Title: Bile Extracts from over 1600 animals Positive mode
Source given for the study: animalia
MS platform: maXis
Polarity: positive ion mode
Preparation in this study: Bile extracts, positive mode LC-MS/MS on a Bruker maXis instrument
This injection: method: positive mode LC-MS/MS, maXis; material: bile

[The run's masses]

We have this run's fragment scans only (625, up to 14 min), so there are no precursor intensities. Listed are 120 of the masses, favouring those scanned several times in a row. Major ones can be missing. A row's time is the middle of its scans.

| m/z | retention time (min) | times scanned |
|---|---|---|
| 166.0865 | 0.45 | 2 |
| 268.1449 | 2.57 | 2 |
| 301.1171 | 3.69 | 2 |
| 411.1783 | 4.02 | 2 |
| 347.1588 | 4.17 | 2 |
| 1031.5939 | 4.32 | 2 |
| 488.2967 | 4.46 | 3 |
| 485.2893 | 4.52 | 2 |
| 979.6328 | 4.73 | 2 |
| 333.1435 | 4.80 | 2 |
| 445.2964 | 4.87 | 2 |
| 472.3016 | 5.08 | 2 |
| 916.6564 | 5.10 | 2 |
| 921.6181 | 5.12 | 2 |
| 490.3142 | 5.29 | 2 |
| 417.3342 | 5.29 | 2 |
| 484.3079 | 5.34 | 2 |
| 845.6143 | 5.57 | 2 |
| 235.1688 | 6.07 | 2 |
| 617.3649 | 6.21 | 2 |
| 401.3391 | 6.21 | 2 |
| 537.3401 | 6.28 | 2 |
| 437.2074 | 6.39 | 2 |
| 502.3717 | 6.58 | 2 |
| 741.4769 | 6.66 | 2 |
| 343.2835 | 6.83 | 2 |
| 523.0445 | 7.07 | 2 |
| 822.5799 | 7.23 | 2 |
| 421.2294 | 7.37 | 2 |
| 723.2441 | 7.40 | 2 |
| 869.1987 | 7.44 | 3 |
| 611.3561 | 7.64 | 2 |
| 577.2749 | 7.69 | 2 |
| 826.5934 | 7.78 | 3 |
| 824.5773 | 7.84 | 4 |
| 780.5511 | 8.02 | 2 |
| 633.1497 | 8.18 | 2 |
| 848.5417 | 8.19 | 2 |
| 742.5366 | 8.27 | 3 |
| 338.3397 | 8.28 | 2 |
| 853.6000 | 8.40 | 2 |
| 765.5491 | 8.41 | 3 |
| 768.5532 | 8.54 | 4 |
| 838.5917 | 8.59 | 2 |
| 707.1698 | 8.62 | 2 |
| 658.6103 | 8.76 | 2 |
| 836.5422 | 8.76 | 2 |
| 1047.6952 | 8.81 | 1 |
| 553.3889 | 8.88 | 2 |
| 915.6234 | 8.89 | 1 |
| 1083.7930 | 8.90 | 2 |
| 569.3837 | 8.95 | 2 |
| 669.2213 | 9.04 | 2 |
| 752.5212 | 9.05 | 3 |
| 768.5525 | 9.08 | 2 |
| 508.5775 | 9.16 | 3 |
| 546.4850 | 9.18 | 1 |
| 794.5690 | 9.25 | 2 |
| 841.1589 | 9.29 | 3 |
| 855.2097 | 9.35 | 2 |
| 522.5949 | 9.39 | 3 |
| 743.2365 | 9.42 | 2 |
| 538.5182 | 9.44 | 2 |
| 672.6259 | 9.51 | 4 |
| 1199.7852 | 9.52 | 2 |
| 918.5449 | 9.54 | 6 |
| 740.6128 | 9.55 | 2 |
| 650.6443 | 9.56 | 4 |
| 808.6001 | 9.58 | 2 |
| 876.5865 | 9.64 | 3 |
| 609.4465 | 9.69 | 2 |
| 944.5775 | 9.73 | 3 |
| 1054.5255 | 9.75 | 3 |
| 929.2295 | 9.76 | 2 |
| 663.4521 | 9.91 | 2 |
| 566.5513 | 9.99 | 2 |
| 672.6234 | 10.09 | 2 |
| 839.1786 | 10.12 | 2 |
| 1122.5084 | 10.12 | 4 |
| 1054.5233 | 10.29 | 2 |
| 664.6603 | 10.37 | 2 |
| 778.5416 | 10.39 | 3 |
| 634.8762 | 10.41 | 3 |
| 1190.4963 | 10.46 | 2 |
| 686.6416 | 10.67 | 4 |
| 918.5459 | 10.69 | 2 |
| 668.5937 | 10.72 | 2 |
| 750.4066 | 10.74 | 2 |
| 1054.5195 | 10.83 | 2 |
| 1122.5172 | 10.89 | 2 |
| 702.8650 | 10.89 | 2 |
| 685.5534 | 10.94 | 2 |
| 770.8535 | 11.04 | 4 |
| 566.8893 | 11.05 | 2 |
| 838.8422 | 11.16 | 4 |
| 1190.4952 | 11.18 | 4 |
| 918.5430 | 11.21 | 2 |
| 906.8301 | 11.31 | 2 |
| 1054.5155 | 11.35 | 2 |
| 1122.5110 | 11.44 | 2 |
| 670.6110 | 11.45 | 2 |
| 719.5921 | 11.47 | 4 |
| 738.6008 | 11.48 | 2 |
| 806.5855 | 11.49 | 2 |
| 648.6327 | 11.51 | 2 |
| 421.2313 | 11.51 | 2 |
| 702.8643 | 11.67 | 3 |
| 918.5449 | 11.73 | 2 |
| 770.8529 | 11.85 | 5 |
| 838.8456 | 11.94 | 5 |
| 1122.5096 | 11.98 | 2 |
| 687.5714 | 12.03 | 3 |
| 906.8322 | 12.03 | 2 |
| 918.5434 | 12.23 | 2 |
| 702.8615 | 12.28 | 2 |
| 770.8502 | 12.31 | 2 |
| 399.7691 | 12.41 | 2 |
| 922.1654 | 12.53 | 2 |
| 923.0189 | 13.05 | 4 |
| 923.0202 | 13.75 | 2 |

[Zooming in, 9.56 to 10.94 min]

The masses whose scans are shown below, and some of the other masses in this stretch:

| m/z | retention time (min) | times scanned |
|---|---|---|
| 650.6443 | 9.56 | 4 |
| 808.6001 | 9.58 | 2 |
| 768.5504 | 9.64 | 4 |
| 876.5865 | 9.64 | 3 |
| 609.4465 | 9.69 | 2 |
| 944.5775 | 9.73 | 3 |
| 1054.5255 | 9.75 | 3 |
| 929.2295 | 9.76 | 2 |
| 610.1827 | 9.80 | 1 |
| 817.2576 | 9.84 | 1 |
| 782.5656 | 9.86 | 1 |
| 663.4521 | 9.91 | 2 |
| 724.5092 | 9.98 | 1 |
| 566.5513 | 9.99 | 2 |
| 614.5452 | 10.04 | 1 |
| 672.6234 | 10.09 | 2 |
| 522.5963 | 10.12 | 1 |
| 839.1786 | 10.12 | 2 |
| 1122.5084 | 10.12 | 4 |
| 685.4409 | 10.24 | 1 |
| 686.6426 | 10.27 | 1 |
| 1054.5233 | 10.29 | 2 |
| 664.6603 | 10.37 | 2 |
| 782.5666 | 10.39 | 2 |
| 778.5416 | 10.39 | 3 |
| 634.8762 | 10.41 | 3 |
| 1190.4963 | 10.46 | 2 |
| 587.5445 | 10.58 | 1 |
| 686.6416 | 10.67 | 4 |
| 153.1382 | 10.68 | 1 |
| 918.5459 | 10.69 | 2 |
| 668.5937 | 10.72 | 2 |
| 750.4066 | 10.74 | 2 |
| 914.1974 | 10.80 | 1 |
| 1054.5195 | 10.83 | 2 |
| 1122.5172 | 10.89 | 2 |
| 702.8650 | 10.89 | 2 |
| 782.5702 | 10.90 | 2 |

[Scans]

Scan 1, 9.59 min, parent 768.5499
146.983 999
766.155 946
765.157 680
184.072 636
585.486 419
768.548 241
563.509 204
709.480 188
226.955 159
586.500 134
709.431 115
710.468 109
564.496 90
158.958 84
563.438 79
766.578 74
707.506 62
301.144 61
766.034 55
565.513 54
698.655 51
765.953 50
Tentative composition C43H79NO8P+.
Assigned peaks: m/z 146.983 C4H4O4P+; m/z 184.072 C5H15NO4P+; m/z 301.144 C18H21O4+; m/z 564.496 C35H66NO4+; m/z 585.486 C38H65O4+; m/z 707.506 C41H72O7P+; m/z 709.480 C40H70O8P+; m/z 710.468 C39H69NO8P+; m/z 768.548 C43H79NO8P+ precursor

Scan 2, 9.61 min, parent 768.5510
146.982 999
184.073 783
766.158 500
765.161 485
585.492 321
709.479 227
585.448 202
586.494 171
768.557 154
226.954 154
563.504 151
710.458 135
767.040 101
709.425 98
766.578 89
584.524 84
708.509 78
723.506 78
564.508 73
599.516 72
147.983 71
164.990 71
Tentative composition C43H79NO8P+.

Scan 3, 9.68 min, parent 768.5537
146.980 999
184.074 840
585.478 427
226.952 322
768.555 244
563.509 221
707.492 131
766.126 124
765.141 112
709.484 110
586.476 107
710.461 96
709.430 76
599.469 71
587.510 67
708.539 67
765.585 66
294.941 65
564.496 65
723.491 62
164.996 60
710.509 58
Tentative composition C43H79NO8P+. Class: Glycerophospholipids.
Assigned peaks: m/z 184.074 C5H15NO4P+; m/z 564.496 C35H66NO4+; m/z 709.484 C40H70O8P+; m/z 710.509 C40H73NO7P+; m/z 723.491 C41H72O8P+; m/z 768.555 C43H79NO8P+ precursor

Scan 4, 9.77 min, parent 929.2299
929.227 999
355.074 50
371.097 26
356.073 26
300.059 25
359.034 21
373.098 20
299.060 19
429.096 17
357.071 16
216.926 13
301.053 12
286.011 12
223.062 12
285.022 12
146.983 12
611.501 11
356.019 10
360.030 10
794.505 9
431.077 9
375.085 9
Reads as siloxane background ion. A better scan would help confirm this.

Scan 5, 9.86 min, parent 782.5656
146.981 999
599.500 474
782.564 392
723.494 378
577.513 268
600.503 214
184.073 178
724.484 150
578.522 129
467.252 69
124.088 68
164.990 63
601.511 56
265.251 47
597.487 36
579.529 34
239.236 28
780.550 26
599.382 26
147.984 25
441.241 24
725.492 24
Composition C42H82NNaO8P+; not identified further. Class: Glycerophospholipids.
Assigned peaks: m/z 146.981 C2H5NaO4P+; m/z 467.252 C23H41NaO6P+; m/z 723.494 C39H73NaO8P+; m/z 724.484 C38H72NNaO8P+; m/z 782.564 C42H82NNaO8P+ precursor

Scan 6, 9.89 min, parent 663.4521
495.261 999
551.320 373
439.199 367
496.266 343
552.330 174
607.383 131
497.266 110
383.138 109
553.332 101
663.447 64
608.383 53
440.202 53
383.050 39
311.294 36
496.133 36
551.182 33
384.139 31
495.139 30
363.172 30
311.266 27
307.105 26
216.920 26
[M+H]+ of C42H63O4P, probably Tris(2,4-di-tert-butylphenyl)phosphate, CC(C)(C)c1ccc(OP(=O)(Oc2ccc(C(C)(C)C)cc2C(C)(C)C)Oc2ccc(C(C)(C)C)cc2C(C)(C)C)c(C(C)(C)C)c1. Class: Organic phosphoric acids and derivatives.
Assigned peaks: m/z 383.138 C22H24O4P+; m/z 439.199 C26H32O4P+; m/z 495.261 C30H40O4P+; m/z 663.447 C42H64O4P+ precursor
Chance of each structure for C42H63O4P [M+H]+: Tris(2,4-di-tert-butylphenyl)phosphate, CC(C)(C)c1ccc(OP(=O)(Oc2ccc(C(C)(C)C)cc2C(C)(C)C)Oc2ccc(C(C)(C)C)cc2C(C)(C)C)c(C(C)(C)C)c1 (0.83); not listed (0.17)

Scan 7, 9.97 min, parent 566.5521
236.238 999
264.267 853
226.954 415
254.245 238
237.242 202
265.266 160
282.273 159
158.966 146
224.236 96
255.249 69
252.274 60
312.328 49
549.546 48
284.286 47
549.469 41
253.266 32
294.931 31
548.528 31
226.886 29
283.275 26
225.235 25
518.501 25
Likely formula C36H71NO3 ([M+H]+, ion C36H72NO3+). Class: Sphingolipids. A better scan would help confirm this.
Assigned peaks: m/z 224.236 C15H30N+; m/z 236.238 C16H30N+; m/z 254.245 C16H32NO+; m/z 264.267 C18H34N+; m/z 312.328 C20H42NO+

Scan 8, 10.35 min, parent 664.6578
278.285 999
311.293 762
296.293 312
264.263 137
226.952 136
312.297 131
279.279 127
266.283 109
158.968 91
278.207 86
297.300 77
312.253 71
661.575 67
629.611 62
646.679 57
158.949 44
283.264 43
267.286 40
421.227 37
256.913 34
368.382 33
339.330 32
Lipid Cer 43:1;O2 (C43H85NO3, [M+H]+); chains and positions are not fixed.
Assigned peaks: m/z 266.283 C18H36N+; m/z 278.285 C19H36N+; m/z 283.264 C18H35O2+; m/z 296.293 C19H38NO+; m/z 311.293 C20H39O2+; m/z 312.253 C18H34NO3+

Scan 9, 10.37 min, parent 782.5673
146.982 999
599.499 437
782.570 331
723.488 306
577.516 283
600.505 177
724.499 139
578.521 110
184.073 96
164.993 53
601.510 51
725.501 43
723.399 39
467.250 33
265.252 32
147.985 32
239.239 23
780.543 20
Composition C42H82NNaO8P+; not identified further. Class: Glycerophospholipids.
Assigned peaks: m/z 146.982 C2H5NaO4P+; m/z 723.488 C39H73NaO8P+; m/z 782.570 C42H82NNaO8P+ precursor

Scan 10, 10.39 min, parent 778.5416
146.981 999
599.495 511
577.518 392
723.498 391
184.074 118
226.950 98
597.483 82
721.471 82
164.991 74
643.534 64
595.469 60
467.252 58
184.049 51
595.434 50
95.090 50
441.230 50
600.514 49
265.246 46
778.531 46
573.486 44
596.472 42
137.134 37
Tentative composition C44H77NO8P+. A better scan would help confirm this.
Assigned peaks: m/z 184.074 C5H15NO4P+; m/z 467.252 C25H40O6P+; m/z 573.486 C37H65O4+; m/z 577.518 C37H69O4+; m/z 643.534 C41H71O5+; m/z 723.498 C41H72O8P+; m/z 778.531 C44H77NO8P+ precursor

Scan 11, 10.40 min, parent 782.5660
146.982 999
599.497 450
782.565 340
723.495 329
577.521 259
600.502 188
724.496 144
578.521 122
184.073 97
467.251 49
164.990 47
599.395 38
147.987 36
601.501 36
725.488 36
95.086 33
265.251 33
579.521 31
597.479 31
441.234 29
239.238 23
Composition C42H82NNaO8P+; not identified further. Class: Glycerophospholipids.
Assigned peaks: m/z 146.982 C2H5NaO4P+; m/z 467.251 C23H41NaO6P+; m/z 723.495 C39H73NaO8P+; m/z 782.565 C42H82NNaO8P+ precursor

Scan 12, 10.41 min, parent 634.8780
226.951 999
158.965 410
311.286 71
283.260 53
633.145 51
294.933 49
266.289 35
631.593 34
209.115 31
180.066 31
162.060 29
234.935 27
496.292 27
Reads as salt cluster ion.

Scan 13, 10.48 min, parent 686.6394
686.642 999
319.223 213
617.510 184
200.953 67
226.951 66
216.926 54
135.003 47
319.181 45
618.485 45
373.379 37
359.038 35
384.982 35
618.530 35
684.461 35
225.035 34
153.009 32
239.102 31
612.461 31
Tentative composition C43H85NNaO3+. This ion alone may not settle the call.

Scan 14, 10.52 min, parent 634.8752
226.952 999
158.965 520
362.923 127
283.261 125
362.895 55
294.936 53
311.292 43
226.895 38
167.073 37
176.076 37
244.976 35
Reads as salt cluster ion.

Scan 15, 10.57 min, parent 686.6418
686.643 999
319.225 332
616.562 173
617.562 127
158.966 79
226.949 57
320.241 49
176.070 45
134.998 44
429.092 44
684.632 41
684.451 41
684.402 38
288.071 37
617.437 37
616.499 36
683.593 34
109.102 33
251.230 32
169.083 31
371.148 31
Fragments with one fitting formula: 109.102 C8H13+. Candidate ion formulas, none certain: C45H84NO3+ 0.24.

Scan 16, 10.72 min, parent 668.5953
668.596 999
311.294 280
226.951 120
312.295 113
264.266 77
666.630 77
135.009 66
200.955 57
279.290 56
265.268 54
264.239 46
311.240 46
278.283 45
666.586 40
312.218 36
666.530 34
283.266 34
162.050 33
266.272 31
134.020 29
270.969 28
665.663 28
Tentative composition C44H78NO3+. A better scan would help confirm this.

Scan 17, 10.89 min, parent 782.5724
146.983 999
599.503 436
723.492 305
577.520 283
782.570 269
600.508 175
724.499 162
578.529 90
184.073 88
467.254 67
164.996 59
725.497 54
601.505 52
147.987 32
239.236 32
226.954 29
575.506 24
Composition C42H82NNaO8P+; not identified further. Class: Glycerophospholipids.
Assigned peaks: m/z 467.254 C23H41NaO6P+; m/z 723.492 C39H73NaO8P+; m/z 782.570 C42H82NNaO8P+ precursor

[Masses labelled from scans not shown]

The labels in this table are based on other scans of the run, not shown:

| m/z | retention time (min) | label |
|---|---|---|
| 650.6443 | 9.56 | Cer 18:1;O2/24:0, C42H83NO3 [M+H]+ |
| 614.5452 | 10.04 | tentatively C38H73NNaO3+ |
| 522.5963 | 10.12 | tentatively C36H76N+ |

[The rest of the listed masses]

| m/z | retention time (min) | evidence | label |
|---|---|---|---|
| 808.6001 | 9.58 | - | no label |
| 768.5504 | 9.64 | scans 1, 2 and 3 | tentatively C43H79NO8P+ |
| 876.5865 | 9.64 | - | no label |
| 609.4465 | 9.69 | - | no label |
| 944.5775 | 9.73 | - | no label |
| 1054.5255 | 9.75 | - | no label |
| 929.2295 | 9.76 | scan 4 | probably a siloxane background ion |
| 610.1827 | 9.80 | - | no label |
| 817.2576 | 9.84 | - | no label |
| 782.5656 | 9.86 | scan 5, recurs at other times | C42H82NNaO8P+ (perhaps background, or a peak's tail) |
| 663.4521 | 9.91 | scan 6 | likely Tris(2,4-di-tert-butylphenyl)phosphate, C42H63O4P [M+H]+, usually a lab contaminant |
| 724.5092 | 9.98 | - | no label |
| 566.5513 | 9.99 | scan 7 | probably C36H71NO3 [M+H]+ |
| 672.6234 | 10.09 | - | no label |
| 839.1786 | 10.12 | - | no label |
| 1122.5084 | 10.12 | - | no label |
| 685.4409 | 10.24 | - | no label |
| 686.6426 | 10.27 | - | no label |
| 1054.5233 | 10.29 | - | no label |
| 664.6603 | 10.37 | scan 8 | Cer 43:1;O2, C43H85NO3 [M+H]+ |
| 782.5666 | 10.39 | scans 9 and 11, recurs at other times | C42H82NNaO8P+ (perhaps background, or a peak's tail) |
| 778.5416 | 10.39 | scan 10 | tentatively C44H77NO8P+ |
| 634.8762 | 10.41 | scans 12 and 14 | probably a salt cluster ion |
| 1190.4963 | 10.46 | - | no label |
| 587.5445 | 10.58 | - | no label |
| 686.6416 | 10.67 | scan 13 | tentatively C43H85NNaO3+ |
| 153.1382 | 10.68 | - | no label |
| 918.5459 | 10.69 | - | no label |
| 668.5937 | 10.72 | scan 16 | tentatively C44H78NO3+ |
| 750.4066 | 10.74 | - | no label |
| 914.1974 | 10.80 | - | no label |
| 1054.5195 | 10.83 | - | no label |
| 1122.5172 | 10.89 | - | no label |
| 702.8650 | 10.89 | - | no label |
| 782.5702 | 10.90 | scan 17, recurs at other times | C42H82NNaO8P+ (perhaps background, or a peak's tail) |